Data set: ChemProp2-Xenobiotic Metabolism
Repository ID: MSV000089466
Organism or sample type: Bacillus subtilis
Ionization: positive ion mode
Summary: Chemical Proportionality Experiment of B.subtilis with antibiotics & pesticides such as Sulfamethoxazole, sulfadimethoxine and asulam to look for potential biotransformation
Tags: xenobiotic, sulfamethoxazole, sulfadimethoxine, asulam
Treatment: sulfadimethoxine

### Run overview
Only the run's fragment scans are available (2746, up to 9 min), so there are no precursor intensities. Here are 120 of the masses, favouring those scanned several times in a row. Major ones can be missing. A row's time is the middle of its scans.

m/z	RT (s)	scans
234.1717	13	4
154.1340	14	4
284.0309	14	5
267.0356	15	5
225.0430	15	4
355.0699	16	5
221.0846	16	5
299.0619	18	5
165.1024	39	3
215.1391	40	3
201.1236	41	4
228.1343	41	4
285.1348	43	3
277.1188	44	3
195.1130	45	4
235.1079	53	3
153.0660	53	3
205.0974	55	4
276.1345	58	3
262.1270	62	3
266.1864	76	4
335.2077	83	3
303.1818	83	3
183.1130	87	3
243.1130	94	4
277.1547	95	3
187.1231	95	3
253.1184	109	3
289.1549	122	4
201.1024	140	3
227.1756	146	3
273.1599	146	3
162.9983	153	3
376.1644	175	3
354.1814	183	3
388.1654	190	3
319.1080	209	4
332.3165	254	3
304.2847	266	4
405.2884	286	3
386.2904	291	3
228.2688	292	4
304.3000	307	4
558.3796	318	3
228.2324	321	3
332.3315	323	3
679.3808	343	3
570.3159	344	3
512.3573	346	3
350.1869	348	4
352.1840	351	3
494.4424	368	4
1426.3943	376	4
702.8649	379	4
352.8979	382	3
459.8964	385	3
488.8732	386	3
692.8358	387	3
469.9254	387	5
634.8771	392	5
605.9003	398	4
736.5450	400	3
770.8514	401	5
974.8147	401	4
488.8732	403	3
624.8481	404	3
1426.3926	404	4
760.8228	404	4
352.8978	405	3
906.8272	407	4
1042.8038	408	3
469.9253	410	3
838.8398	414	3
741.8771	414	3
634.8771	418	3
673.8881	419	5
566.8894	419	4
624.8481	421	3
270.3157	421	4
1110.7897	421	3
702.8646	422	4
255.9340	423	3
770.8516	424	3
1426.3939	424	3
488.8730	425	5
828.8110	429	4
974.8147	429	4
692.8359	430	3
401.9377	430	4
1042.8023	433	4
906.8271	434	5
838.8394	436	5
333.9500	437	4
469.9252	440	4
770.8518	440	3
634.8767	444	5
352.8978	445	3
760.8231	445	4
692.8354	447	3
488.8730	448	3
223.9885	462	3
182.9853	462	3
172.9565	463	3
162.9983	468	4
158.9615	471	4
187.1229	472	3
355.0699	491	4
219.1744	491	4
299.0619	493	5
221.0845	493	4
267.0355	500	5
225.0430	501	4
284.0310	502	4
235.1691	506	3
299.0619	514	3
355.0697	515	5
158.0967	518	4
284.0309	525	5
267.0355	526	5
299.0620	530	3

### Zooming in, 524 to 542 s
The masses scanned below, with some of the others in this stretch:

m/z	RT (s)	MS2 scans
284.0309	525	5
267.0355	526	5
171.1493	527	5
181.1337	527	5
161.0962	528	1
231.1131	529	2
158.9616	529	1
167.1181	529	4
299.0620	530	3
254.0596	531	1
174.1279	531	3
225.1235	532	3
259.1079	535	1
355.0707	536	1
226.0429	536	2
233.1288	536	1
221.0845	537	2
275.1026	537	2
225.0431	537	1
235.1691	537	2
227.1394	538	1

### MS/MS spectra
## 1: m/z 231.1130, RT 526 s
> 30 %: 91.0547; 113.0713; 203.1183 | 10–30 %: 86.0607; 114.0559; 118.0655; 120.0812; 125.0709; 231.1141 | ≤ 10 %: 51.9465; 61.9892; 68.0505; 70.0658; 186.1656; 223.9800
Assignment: Ion C13H15N2O2+, likely [M+H]+ of C13H14N2O2; structure open.
Assigned peaks: 68.0505: C4H6N+; 70.0658: C4H8N+; 86.0607: C4H8NO+; 91.0547: C7H7+; 113.0713: C5H9N2O+; 114.0559: C5H8NO2+; 118.0655: C8H8N+; 120.0812: C8H10N+; 125.0709: C6H9N2O+; 203.1183: C12H15N2O+ (CO lost); 231.1141: C13H15N2O2+ (precursor)

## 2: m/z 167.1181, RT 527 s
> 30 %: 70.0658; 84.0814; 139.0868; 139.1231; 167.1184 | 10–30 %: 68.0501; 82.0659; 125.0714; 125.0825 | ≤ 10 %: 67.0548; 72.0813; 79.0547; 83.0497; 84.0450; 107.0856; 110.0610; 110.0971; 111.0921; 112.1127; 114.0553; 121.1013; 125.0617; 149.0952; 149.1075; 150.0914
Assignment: The ion is C9H15N2O+.
Assigned peaks: 67.0548: C5H7+; 68.0501: C4H6N+ (C5H9NO lost); 70.0658: C4H8N+ (C5H7NO lost); 72.0813: C4H10N+ (C5H5NO lost); 79.0547: C6H7+ (C3H8N2O lost); 82.0659: C5H8N+ (C4H7NO lost); 83.0497: C5H7O+ (C4H8N2 lost); 84.0450: C4H6NO+ (C5H9N lost); 84.0814: C5H10N+ (C4H5NO lost); 107.0856: C8H11+ (CH4N2O lost); 110.0610: C6H8NO+ (C3H7N lost); 110.0971: C7H12N+ (C2H3NO lost); 111.0921: C6H11N2+ (C3H4O lost); 112.1127: C7H14N+ (C2HNO lost); 125.0714: C6H9N2O+ (C3H6 lost); 139.0868: C7H11N2O+ (C2H4 lost); 139.1231: C8H15N2+ (CO lost); 149.1075: C9H13N2+ (H2O lost); 150.0914: C9H12NO+ (NH3 lost); 167.1184: C9H15N2O+ (precursor)

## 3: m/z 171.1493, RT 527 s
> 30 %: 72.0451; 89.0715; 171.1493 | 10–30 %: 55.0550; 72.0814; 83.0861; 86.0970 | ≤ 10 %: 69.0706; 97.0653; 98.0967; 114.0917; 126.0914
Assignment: Ion C9H19N2O+, likely [M+H]+ of C9H18N2O; structure open.
Possible structures for C9H18N2O [M+H]+ (probability): 3-Cyclohexyl-1,1-dimethylurea, CN(C)C(=O)NC1CCCCC1 (0.19); other (0.81)
Assigned peaks: 55.0550: C4H7+; 69.0706: C5H9+; 72.0451: C3H6NO+ (C6H13N lost); 72.0814: C4H10N+ (C5H9NO lost); 83.0861: C6H11+ (C3H8N2O lost); 86.0970: C5H12N+ (C4H7NO lost); 89.0715: C3H9N2O+ (C6H10 lost); 97.0653: C6H9O+ (C3H10N2 lost); 98.0967: C6H12N+ (C3H7NO lost); 114.0917: C6H12NO+ (C3H7N lost); 126.0914: C7H12NO+ (C2H7N lost); 171.1493: C9H19N2O+ (precursor)

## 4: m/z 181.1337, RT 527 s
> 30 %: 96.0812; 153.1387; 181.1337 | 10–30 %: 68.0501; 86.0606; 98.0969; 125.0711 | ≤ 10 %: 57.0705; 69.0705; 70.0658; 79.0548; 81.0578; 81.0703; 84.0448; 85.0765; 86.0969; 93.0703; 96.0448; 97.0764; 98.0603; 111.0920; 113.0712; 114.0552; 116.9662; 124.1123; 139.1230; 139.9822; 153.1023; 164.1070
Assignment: The ion is C10H17N2O+.
Assigned peaks: 57.0705: C4H9+; 68.0501: C4H6N+; 69.0705: C5H9+; 70.0658: C4H8N+; 79.0548: C6H7+; 81.0703: C6H9+; 84.0448: C4H6NO+ (C6H11N lost); 85.0765: C4H9N2+ (C6H8O lost); 86.0606: C4H8NO+ (C6H9N lost); 86.0969: C5H12N+ (C5H5NO lost); 93.0703: C7H9+ (C3H8N2O lost); 96.0448: C5H6NO+ (C5H11N lost); 96.0812: C6H10N+ (C4H7NO lost); 97.0764: C5H9N2+ (C5H8O lost); 98.0603: C5H8NO+ (C5H9N lost); 98.0969: C6H12N+ (C4H5NO lost); 111.0920: C6H11N2+ (C4H6O lost); 113.0712: C5H9N2O+ (C5H8 lost); 124.1123: C8H14N+ (C2H3NO lost); 125.0711: C6H9N2O+ (C4H8 lost); 139.1230: C8H15N2+ (C2H2O lost); 153.1023: C8H13N2O+ (C2H4 lost); 153.1387: C9H17N2+ (CO lost); 164.1070: C10H14NO+ (NH3 lost); 181.1337: C10H17N2O+ (precursor)

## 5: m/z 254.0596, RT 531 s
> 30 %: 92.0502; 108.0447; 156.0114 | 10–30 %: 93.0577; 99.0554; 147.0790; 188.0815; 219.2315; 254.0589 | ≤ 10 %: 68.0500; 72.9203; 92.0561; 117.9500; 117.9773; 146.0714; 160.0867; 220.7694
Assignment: Ion C10H12N3O3S+, likely [M+H]+ of C10H11N3O3S; structure open.
Assigned peaks: 68.0500: C4H6N+; 92.0502: C6H6N+; 93.0577: C6H7N+•; 99.0554: C4H7N2O+; 108.0447: C6H6NO+; 146.0714: C8H8N3+; 147.0790: C8H9N3+•; 156.0114: C6H6NO2S+ (C4H6N2O lost); 160.0867: C9H10N3+ (CH2O3S lost); 188.0815: C10H10N3O+ (H2O2S lost); 254.0589: C10H12N3O3S+ (precursor)

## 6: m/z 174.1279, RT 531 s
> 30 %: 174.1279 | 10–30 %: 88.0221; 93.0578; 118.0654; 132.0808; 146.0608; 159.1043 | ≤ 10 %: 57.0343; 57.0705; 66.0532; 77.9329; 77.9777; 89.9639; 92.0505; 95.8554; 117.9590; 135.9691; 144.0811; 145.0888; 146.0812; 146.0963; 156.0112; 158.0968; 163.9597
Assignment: Ion C12H16N+, likely [M+H]+ of C12H15N; structure open.
Possible structures for C12H15N [M+H]+ (probability): 2,2,4-Trimethyl-1,2-dihydroquinoline, CC1=CC(C)(C)Nc2ccccc21 (0.39); N-(cyclopenten-1-yl)-N-methylaniline, CN(C1=CCCC1)c1ccccc1 (0.04); other (0.57)
Assigned peaks: 57.0705: C4H9+; 92.0505: C6H6N+ (C6H10 lost); 93.0578: C6H7N+•; 118.0654: C8H8N+ (C4H8 lost); 132.0808: C9H10N+ (C3H6 lost); 144.0811: C10H10N+ (C2H6 lost); 145.0888: C10H11N+•; 146.0963: C10H12N+ (C2H4 lost); 158.0968: C11H12N+ (CH4 lost); 159.1043: C11H13N+•; 174.1279: C12H16N+ (precursor)

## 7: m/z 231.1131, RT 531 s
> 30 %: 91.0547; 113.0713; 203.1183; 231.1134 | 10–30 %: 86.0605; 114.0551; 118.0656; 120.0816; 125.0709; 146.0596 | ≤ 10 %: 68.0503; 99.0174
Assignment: Ion C13H15N2O2+, likely [M+H]+ of C13H14N2O2; structure open.
Assigned peaks: 68.0503: C4H6N+; 86.0605: C4H8NO+; 91.0547: C7H7+; 113.0713: C5H9N2O+; 114.0551: C5H8NO2+; 118.0656: C8H8N+; 120.0816: C8H10N+; 125.0709: C6H9N2O+; 146.0596: C9H8NO+ (C4H7NO lost); 203.1183: C12H15N2O+ (CO lost); 231.1134: C13H15N2O2+ (precursor)

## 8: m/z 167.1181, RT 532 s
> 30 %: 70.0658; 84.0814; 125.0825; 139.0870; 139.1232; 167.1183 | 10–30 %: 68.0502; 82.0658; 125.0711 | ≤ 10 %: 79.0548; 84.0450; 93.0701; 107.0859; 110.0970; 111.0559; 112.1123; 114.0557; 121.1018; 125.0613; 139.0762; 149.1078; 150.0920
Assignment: The ion is C9H15N2O+.
Assigned peaks: 68.0502: C4H6N+ (C5H9NO lost); 70.0658: C4H8N+ (C5H7NO lost); 79.0548: C6H7+ (C3H8N2O lost); 82.0658: C5H8N+ (C4H7NO lost); 84.0450: C4H6NO+ (C5H9N lost); 84.0814: C5H10N+ (C4H5NO lost); 93.0701: C7H9+ (C2H6N2O lost); 107.0859: C8H11+ (CH4N2O lost); 110.0970: C7H12N+ (C2H3NO lost); 111.0559: C5H7N2O+ (C4H8 lost); 112.1123: C7H14N+ (C2HNO lost); 125.0711: C6H9N2O+ (C3H6 lost); 139.0870: C7H11N2O+ (C2H4 lost); 139.1232: C8H15N2+ (CO lost); 149.1078: C9H13N2+ (H2O lost); 150.0920: C9H12NO+ (NH3 lost); 167.1183: C9H15N2O+ (precursor)

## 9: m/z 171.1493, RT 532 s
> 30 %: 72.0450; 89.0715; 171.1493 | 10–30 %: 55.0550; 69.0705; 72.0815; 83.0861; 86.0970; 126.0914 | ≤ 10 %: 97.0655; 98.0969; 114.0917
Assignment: Ion C9H19N2O+, likely [M+H]+ of C9H18N2O; structure open.
Possible structures for C9H18N2O [M+H]+ (probability): 3-Cyclohexyl-1,1-dimethylurea, CN(C)C(=O)NC1CCCCC1 (0.19); other (0.81)
Assigned peaks: 55.0550: C4H7+; 69.0705: C5H9+; 72.0450: C3H6NO+ (C6H13N lost); 72.0815: C4H10N+ (C5H9NO lost); 83.0861: C6H11+ (C3H8N2O lost); 86.0970: C5H12N+ (C4H7NO lost); 89.0715: C3H9N2O+ (C6H10 lost); 97.0655: C6H9O+ (C3H10N2 lost); 98.0969: C6H12N+ (C3H7NO lost); 114.0917: C6H12NO+ (C3H7N lost); 126.0914: C7H12NO+ (C2H7N lost); 171.1493: C9H19N2O+ (precursor)

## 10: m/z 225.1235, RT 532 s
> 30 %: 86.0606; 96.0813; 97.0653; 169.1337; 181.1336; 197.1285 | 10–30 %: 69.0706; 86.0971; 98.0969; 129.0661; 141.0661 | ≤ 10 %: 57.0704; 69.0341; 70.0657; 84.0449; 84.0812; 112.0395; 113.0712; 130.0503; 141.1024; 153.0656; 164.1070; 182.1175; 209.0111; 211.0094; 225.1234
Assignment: The ion is C11H17N2O3+.
Assigned peaks: 57.0704: C4H9+; 69.0341: C4H5O+; 69.0706: C5H9+; 70.0657: C4H8N+; 84.0449: C4H6NO+; 84.0812: C5H10N+; 86.0606: C4H8NO+; 86.0971: C5H12N+; 96.0813: C6H10N+; 97.0653: C6H9O+; 98.0969: C6H12N+; 112.0395: C5H6NO2+; 113.0712: C5H9N2O+; 129.0661: C5H9N2O2+ (C6H8O lost); 130.0503: C5H8NO3+ (C6H9N lost); 141.0661: C6H9N2O2+ (C5H8O lost); 141.1024: C7H13N2O+ (C4H4O2 lost); 153.0656: C7H9N2O2+ (C4H8O lost); 164.1070: C10H14NO+ (CH3NO2 lost); 169.1337: C9H17N2O+ (C2O2 lost); 181.1336: C10H17N2O+ (CO2 lost); 182.1175: C10H16NO2+ (HNCO lost); 197.1285: C10H17N2O2+ (CO lost); 225.1234: C11H17N2O3+ (precursor)

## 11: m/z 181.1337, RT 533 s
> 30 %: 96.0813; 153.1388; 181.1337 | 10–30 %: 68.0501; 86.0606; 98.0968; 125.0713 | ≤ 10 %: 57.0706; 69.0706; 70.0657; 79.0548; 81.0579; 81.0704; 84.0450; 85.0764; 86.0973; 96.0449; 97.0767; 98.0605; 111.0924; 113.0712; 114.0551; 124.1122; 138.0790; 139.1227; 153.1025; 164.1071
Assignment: The ion is C10H17N2O+. Likely class: Carboxylic acids and derivatives.
Assigned peaks: 57.0706: C4H9+; 68.0501: C4H6N+; 69.0706: C5H9+; 70.0657: C4H8N+; 79.0548: C6H7+; 81.0704: C6H9+; 84.0450: C4H6NO+ (C6H11N lost); 85.0764: C4H9N2+ (C6H8O lost); 86.0606: C4H8NO+ (C6H9N lost); 86.0973: C5H12N+ (C5H5NO lost); 96.0449: C5H6NO+ (C5H11N lost); 96.0813: C6H10N+ (C4H7NO lost); 97.0767: C5H9N2+ (C5H8O lost); 98.0605: C5H8NO+ (C5H9N lost); 98.0968: C6H12N+ (C4H5NO lost); 111.0924: C6H11N2+ (C4H6O lost); 113.0712: C5H9N2O+ (C5H8 lost); 124.1122: C8H14N+ (C2H3NO lost); 125.0713: C6H9N2O+ (C4H8 lost); 139.1227: C8H15N2+ (C2H2O lost); 153.1025: C8H13N2O+ (C2H4 lost); 153.1388: C9H17N2+ (CO lost); 164.1071: C10H14NO+ (NH3 lost); 181.1337: C10H17N2O+ (precursor)

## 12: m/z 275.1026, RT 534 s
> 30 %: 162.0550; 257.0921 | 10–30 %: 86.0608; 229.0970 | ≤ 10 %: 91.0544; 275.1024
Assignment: Ion C14H15N2O4+, likely [M+H]+ of C14H14N2O4; structure open.
Possible structures for C14H14N2O4 [M+H]+ (probability): 4-[(4-oxo-1H-quinoline-2-carbonyl)amino]butanoic acid, O=C(O)CCCNC(=O)c1cc(=O)c2ccccc2[nH]1 (0.13); O=C1NC(=Cc2ccc(O)cc2)C(=O)N2CC(O)CC12 (in silico) (0.04); other (0.83)
Assigned peaks: 86.0608: C4H8NO+; 91.0544: C7H7+; 162.0550: C9H8NO2+; 229.0970: C13H13N2O2+ (CH2O2 lost); 257.0921: C14H13N2O3+ (H2O lost); 275.1024: C14H15N2O4+ (precursor)

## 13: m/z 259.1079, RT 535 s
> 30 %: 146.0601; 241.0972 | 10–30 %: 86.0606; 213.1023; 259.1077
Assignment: The ion is C14H15N2O3+.
Possible structures for C14H14N2O3 [M+H]+ (probability): O=C1C(=Cc2ccccc2)NC(=O)C2(O)CCCN12 (0.15); O=C1CCCN1C(=O)Cc1c[nH]c2ccc(O)cc12 (in silico) (0.05); other (0.80)
Assigned peaks: 86.0606: C4H8NO+; 146.0601: C9H8NO+; 213.1023: C13H13N2O+ (CH2O2 lost); 241.0972: C14H13N2O2+ (H2O lost); 259.1077: C14H15N2O3+ (precursor)

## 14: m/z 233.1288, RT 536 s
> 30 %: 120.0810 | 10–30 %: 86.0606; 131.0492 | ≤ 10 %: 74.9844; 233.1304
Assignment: Ion C13H17N2O2+, likely [M+H]+ of C13H16N2O2; structure open.
Possible structures for C13H16N2O2 [M+H]+ (probability): NC(Cc1ccccc1)C(=O)N1CCCC1=O (in silico) (0.09); 3-benzyl-1,6-dimethylpiperazine-2,5-dione, CC1C(=O)NC(Cc2ccccc2)C(=O)N1C (0.04); other (0.87)
Assigned peaks: 86.0606: C4H8NO+; 120.0810: C8H10N+; 131.0492: C9H7O+; 233.1304: C13H17N2O2+ (precursor)

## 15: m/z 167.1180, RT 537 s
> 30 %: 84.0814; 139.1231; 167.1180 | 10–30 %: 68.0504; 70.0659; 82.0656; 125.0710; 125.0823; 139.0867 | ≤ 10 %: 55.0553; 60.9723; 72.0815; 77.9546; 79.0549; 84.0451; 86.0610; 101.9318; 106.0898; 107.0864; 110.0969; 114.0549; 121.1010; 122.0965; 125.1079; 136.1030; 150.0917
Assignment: The ion is C9H15N2O+.
Assigned peaks: 55.0553: C4H7+; 68.0504: C4H6N+ (C5H9NO lost); 70.0659: C4H8N+ (C5H7NO lost); 72.0815: C4H10N+ (C5H5NO lost); 79.0549: C6H7+ (C3H8N2O lost); 82.0656: C5H8N+ (C4H7NO lost); 84.0451: C4H6NO+ (C5H9N lost); 84.0814: C5H10N+ (C4H5NO lost); 86.0610: C4H8NO+ (C5H7N lost); 107.0864: C8H11+ (CH4N2O lost); 110.0969: C7H12N+ (C2H3NO lost); 122.0965: C8H12N+ (CH3NO lost); 125.0710: C6H9N2O+ (C3H6 lost); 125.1079: C7H13N2+ (C2H2O lost); 139.0867: C7H11N2O+ (C2H4 lost); 139.1231: C8H15N2+ (CO lost); 150.0917: C9H12NO+ (NH3 lost); 167.1180: C9H15N2O+ (precursor)

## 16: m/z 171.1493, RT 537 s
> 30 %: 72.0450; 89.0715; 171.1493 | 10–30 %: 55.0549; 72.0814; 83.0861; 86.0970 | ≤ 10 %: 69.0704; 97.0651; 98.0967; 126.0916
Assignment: Ion C9H19N2O+, likely [M+H]+ of C9H18N2O; structure open.
Possible structures for C9H18N2O [M+H]+ (probability): 3-Cyclohexyl-1,1-dimethylurea, CN(C)C(=O)NC1CCCCC1 (0.19); other (0.81)
Assigned peaks: 55.0549: C4H7+; 69.0704: C5H9+; 72.0450: C3H6NO+ (C6H13N lost); 72.0814: C4H10N+ (C5H9NO lost); 83.0861: C6H11+ (C3H8N2O lost); 86.0970: C5H12N+ (C4H7NO lost); 89.0715: C3H9N2O+ (C6H10 lost); 97.0651: C6H9O+ (C3H10N2 lost); 98.0967: C6H12N+ (C3H7NO lost); 126.0916: C7H12NO+ (C2H7N lost); 171.1493: C9H19N2O+ (precursor)

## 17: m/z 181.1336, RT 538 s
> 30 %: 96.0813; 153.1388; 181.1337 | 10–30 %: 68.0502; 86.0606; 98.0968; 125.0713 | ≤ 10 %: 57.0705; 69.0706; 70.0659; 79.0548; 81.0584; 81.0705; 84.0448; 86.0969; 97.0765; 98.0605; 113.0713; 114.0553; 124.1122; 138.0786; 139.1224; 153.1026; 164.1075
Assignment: The ion is C10H17N2O+.
Assigned peaks: 57.0705: C4H9+; 68.0502: C4H6N+; 69.0706: C5H9+; 70.0659: C4H8N+; 79.0548: C6H7+; 81.0705: C6H9+; 84.0448: C4H6NO+ (C6H11N lost); 86.0606: C4H8NO+ (C6H9N lost); 86.0969: C5H12N+ (C5H5NO lost); 96.0813: C6H10N+ (C4H7NO lost); 97.0765: C5H9N2+ (C5H8O lost); 98.0605: C5H8NO+ (C5H9N lost); 98.0968: C6H12N+ (C4H5NO lost); 113.0713: C5H9N2O+ (C5H8 lost); 124.1122: C8H14N+ (C2H3NO lost); 125.0713: C6H9N2O+ (C4H8 lost); 139.1224: C8H15N2+ (C2H2O lost); 153.1026: C8H13N2O+ (C2H4 lost); 153.1388: C9H17N2+ (CO lost); 164.1075: C10H14NO+ (NH3 lost); 181.1337: C10H17N2O+ (precursor)

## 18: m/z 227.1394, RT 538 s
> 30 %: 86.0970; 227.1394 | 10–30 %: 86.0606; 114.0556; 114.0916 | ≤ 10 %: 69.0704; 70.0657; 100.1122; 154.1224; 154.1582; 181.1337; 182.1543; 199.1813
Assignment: Ion C11H19N2O3+, likely [M+H]+ of C11H18N2O3; structure open.
Possible structures for C11H18N2O3 [M+H]+ (probability): cyclo(L-Leu-L-4-Hyp), CC(C)CC1NC(=O)C2CC(O)CN2C1=O (0.15); CC(C)CC1NC(=O)C2C(O)CCN2C1=O (0.11); CCC(C)C1NC(=O)C2CC(O)CN2C1=O (0.06); CCC(C)C1NC(=O)C2C(O)CCN2C1=O (0.04); CC(C)CC1N=C(O)C2CCC(O)N2C1=O (0.03); other (0.61)
Assigned peaks: 69.0704: C5H9+; 70.0657: C4H8N+; 86.0606: C4H8NO+; 86.0970: C5H12N+; 100.1122: C6H14N+; 114.0556: C5H8NO2+; 114.0916: C6H12NO+; 154.1224: C9H16NO+ (C2H3NO2 lost); 181.1337: C10H17N2O+ (CH2O2 lost); 227.1394: C11H19N2O3+ (precursor)

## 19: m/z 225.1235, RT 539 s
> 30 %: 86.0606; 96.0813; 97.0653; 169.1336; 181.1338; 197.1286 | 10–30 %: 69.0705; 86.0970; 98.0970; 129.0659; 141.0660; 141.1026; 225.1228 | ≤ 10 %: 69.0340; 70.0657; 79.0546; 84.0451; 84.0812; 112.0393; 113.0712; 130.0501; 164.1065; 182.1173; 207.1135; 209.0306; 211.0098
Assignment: The ion is C11H17N2O3+.
Assigned peaks: 69.0340: C4H5O+; 69.0705: C5H9+; 70.0657: C4H8N+; 79.0546: C6H7+; 84.0451: C4H6NO+; 84.0812: C5H10N+; 86.0606: C4H8NO+; 86.0970: C5H12N+; 96.0813: C6H10N+; 97.0653: C6H9O+; 98.0970: C6H12N+; 112.0393: C5H6NO2+; 113.0712: C5H9N2O+; 129.0659: C5H9N2O2+ (C6H8O lost); 130.0501: C5H8NO3+ (C6H9N lost); 141.0660: C6H9N2O2+ (C5H8O lost); 141.1026: C7H13N2O+ (C4H4O2 lost); 164.1065: C10H14NO+ (CH3NO2 lost); 169.1336: C9H17N2O+ (C2O2 lost); 181.1338: C10H17N2O+ (CO2 lost); 182.1173: C10H16NO2+ (HNCO lost); 197.1286: C10H17N2O2+ (CO lost); 207.1135: C11H15N2O2+ (H2O lost); 225.1228: C11H17N2O3+ (precursor)

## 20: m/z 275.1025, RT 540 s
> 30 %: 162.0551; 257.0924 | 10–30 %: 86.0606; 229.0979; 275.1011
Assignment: Ion C14H15N2O4+, likely [M+H]+ of C14H14N2O4; structure open.
Possible structures for C14H14N2O4 [M+H]+ (probability): 4-[(4-oxo-1H-quinoline-2-carbonyl)amino]butanoic acid, O=C(O)CCCNC(=O)c1cc(=O)c2ccccc2[nH]1 (0.13); O=C1NC(=Cc2ccc(O)cc2)C(=O)N2CC(O)CC12 (in silico) (0.04); other (0.83)
Assigned peaks: 86.0606: C4H8NO+; 162.0551: C9H8NO2+; 229.0979: C13H13N2O2+ (CH2O2 lost); 257.0924: C14H13N2O3+ (H2O lost); 275.1011: C14H15N2O4+ (precursor)

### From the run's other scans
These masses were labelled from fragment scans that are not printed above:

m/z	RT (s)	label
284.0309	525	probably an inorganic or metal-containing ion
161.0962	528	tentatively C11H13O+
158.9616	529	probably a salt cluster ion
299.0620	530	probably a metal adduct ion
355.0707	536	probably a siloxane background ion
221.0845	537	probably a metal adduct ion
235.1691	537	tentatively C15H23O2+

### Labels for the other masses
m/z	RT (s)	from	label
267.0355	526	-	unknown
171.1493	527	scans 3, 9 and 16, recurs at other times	probably C9H18N2O [M+H]+ (perhaps background, or a peak's tail)
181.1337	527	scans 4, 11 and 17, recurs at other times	C10H17N2O+ (perhaps background, or a peak's tail)
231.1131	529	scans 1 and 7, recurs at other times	probably C13H14N2O2 [M+H]+ (perhaps background, or a peak's tail)
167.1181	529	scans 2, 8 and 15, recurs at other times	C9H15N2O+ (perhaps background, or a peak's tail)
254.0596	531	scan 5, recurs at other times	probably C10H11N3O3S [M+H]+ (perhaps background, or a peak's tail)
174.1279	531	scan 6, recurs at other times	probably C12H15N [M+H]+ (perhaps background, or a peak's tail)
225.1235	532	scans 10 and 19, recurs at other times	C11H17N2O3+ (perhaps background, or a peak's tail)
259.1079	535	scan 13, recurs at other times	C14H15N2O3+ (perhaps background, or a peak's tail)
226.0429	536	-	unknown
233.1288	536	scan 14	probably C13H16N2O2 [M+H]+
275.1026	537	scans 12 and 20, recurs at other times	probably C14H14N2O4 [M+H]+ (perhaps background, or a peak's tail)
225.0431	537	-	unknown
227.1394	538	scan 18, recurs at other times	probably C11H18N2O3 [M+H]+ (perhaps background, or a peak's tail)